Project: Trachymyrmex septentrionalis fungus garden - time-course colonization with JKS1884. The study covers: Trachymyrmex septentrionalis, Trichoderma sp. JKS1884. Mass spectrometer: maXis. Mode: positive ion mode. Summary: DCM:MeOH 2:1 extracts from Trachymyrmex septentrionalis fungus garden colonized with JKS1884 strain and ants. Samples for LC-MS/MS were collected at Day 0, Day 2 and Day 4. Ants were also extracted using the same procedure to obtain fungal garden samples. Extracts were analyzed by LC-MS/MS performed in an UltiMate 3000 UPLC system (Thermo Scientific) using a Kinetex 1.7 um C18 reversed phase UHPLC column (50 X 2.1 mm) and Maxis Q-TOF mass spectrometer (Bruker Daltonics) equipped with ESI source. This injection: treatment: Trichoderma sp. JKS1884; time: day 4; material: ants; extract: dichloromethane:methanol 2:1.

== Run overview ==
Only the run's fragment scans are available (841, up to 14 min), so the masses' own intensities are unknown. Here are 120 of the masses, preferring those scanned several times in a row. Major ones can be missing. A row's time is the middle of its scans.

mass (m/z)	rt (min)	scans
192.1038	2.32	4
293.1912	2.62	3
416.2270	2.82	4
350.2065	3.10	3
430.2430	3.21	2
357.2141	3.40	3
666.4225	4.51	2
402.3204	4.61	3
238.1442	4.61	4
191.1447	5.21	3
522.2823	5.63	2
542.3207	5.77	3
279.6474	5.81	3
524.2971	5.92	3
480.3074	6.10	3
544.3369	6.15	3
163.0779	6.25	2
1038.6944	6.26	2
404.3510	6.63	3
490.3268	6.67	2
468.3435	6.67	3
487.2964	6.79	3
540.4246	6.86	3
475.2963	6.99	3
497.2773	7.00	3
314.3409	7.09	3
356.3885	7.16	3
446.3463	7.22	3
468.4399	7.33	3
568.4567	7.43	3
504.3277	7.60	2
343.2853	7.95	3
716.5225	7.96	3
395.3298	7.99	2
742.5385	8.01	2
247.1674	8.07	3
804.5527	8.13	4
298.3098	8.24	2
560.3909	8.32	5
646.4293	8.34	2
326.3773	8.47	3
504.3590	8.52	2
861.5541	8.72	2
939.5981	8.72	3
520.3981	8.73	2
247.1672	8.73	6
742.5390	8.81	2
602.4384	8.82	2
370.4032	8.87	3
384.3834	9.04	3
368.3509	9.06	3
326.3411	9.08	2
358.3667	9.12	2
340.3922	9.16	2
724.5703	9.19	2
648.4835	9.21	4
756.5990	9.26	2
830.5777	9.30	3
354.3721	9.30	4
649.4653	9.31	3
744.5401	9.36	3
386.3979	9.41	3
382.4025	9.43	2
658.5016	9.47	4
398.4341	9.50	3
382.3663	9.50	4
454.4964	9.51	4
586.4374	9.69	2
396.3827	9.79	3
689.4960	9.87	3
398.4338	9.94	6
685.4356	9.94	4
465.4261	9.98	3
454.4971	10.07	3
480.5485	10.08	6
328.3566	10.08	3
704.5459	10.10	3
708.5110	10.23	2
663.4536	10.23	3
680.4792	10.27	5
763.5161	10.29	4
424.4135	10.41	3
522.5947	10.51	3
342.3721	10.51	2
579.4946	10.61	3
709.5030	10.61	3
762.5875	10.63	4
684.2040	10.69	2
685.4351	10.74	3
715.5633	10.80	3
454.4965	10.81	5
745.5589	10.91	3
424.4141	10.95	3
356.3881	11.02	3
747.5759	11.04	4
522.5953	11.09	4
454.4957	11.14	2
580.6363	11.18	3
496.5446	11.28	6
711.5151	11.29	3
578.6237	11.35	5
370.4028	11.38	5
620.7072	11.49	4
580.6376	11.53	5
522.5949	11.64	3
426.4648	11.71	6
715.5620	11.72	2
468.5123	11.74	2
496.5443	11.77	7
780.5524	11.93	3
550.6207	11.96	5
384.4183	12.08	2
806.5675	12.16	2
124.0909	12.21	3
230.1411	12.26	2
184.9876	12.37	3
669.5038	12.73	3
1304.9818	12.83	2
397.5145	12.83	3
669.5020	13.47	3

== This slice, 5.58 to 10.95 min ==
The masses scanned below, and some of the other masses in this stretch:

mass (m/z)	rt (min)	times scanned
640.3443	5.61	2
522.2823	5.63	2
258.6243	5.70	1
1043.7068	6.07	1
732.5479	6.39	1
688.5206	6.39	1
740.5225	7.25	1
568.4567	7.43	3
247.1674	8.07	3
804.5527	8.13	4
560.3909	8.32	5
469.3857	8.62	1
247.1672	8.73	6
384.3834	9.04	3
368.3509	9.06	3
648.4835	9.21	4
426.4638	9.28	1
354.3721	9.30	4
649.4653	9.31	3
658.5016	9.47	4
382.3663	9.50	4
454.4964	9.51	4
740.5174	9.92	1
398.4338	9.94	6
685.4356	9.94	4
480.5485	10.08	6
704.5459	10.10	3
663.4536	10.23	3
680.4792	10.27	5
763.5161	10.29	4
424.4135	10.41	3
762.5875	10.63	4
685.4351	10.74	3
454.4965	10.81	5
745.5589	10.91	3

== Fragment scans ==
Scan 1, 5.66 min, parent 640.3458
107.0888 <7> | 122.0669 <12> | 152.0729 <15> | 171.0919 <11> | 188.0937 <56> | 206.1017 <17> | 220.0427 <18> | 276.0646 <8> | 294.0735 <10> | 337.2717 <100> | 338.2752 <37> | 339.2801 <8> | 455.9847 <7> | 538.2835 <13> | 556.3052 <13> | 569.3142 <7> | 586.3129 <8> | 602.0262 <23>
Ion formula probably C29H55NO12P+.

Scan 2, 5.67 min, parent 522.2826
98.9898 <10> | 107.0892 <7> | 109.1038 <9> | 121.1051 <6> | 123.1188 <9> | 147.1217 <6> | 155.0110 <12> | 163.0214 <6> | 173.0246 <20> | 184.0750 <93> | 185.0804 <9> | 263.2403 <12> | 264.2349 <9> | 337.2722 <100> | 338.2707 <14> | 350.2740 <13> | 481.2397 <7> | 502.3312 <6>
The ion is C24H45NO9P+. Confidence 0.97. Likely class: Glycerophospholipids. This scan alone may not settle the call.
Peak assignments:
  m/z 338.2707 C20H36NO3+
  m/z 264.2349 C17H30NO+
  m/z 184.0750 C5H15NO4P+
  m/z 155.0110 C3H8O5P+

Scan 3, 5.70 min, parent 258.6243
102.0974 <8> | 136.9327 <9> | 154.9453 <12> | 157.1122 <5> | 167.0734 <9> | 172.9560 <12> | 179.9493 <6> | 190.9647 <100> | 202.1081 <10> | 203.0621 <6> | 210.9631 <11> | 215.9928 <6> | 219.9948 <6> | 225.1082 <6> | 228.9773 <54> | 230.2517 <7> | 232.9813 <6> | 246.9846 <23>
Likely inorganic or metal-containing ion. Confidence 0.80.

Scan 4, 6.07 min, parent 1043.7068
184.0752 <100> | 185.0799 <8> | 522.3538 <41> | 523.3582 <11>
The ion is C52H105N2O14P2+. Confidence 0.90.
Peak assignments:
  m/z 184.0752 C5H15NO4P+

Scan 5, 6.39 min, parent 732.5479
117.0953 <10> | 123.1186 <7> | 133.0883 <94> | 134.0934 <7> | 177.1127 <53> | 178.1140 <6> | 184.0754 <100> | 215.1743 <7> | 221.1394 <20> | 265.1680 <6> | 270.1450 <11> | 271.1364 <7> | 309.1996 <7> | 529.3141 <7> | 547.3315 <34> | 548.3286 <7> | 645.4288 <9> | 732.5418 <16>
phosphatidylcholine; PC 32:1; C40H78NO8P; [M+H]+. Only the total of carbons and double bonds is known.

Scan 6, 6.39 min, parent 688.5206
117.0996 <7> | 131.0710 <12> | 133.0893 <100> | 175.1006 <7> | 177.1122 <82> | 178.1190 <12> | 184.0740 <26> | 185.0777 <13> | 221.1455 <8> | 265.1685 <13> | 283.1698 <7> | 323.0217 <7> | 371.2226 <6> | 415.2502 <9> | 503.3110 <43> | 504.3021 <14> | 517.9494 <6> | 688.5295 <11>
Ion formula probably C34H74NO12+. Confidence 0.75.
Peak assignments:
  m/z 688.5295 C34H74NO12+ precursor
  m/z 504.3021 C21H46NO12+
  m/z 503.3110 C22H47O12+
  m/z 371.2226 C23H31O4+
  m/z 283.1698 C19H23O2+
  m/z 265.1685 C15H23NO3+•
  m/z 177.1122 C8H17O4+
  m/z 131.0710 C6H11O3+

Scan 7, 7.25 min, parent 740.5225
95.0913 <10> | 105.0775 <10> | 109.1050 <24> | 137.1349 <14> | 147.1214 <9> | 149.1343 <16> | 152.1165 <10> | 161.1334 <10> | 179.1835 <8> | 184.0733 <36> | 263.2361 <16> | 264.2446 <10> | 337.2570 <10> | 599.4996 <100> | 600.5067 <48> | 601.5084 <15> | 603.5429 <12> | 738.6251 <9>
The ion is C41H75NO8P+. Confidence 0.98. Likely class: Glycerophospholipids.
Peak assignments:
  m/z 184.0733 C5H15NO4P+
  m/z 161.1334 C12H17+
  m/z 149.1343 C11H17+

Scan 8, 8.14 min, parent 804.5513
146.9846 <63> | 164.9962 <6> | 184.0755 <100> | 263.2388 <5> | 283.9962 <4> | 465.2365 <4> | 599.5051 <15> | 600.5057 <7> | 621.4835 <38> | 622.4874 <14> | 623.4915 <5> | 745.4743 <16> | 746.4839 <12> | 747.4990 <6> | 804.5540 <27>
The ion is C44H80NNaO8P+. Confidence 0.98. Likely class: Glycerophospholipids.
Peak assignments:
  m/z 804.5540 C44H80NNaO8P+ precursor
  m/z 747.4990 C41H73NaO8P+ loss of C3H7N
  m/z 263.2388 C18H31O+
  m/z 146.9846 C4H4O4P+

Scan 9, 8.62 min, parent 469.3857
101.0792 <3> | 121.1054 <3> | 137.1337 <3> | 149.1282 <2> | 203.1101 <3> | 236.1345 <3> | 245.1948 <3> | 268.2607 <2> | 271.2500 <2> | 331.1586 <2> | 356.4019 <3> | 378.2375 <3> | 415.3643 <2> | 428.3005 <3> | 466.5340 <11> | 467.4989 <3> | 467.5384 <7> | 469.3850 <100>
Low-mass fragments fit 149.1282 C6H17N2O2+, 137.1337 C10H17+. No confident formula. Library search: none.

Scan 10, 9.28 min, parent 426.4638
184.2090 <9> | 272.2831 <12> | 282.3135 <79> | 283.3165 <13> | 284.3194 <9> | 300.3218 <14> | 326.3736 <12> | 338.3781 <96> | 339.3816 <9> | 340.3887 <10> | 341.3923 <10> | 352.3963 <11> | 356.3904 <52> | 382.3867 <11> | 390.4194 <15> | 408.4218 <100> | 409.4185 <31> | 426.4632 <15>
Ion formula probably C28H60NO+. This scan alone may not settle the call.

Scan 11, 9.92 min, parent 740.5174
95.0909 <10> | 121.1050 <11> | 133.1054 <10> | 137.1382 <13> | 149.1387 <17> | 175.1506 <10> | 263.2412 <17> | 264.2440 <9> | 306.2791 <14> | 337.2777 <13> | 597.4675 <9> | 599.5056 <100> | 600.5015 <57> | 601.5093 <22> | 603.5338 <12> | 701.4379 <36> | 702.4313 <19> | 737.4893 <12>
Ion formula probably C41H75NO8P+. Confidence 0.75.
Peak assignments:
  m/z 603.5338 C39H71O4+
  m/z 600.5015 C38H66NO4+
  m/z 599.5056 C39H67O4+
  m/z 597.4675 C35H66O5P+
  m/z 306.2791 C20H36NO+

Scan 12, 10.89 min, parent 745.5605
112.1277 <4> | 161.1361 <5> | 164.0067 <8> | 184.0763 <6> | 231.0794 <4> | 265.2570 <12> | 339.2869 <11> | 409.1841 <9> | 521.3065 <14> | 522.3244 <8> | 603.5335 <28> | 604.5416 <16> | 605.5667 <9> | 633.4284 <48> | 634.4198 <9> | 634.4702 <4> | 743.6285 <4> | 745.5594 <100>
No confident formula. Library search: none.

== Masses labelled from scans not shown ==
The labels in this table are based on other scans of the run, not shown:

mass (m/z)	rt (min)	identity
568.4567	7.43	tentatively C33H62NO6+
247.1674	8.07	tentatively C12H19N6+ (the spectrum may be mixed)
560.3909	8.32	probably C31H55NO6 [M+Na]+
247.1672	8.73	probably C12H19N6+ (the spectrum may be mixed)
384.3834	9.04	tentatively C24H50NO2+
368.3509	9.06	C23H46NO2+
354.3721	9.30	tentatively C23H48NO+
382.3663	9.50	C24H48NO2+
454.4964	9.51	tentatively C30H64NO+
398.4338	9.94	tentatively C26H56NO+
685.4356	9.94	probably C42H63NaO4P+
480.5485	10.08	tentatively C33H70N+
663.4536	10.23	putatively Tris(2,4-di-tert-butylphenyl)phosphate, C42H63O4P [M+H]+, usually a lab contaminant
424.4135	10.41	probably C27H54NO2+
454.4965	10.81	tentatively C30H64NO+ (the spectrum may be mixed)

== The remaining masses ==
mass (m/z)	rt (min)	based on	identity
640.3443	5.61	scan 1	tentatively C29H55NO12P+
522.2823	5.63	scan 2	probably C24H45NO9P+
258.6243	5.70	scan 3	probably an inorganic or metal-containing ion
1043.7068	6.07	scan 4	C52H105N2O14P2+
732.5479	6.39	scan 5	PC 32:1, C40H78NO8P [M+H]+
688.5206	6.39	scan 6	tentatively C34H74NO12+
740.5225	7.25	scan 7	C41H75NO8P+
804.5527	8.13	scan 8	C44H80NNaO8P+
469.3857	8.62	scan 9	unlabelled
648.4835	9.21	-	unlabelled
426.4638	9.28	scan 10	tentatively C28H60NO+
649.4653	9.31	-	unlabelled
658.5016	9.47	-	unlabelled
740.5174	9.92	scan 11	tentatively C41H75NO8P+
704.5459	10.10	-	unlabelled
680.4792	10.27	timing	probably [M+NH4]+ of the molecule that gives 663.4536 (putatively Tris(2,4-di-tert-butylphenyl)phosphate), usually a lab contaminant
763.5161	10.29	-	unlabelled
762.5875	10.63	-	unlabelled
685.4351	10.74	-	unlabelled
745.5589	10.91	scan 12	unlabelled

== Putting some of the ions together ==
- At 10.23 min, 2 masses probably come from one molecule, putatively Tris(2,4-di-tert-butylphenyl)phosphate (C42H63O4P), usually a lab contaminant: 663.4536 [M+H]+ and 680.4792 [M+NH4]+.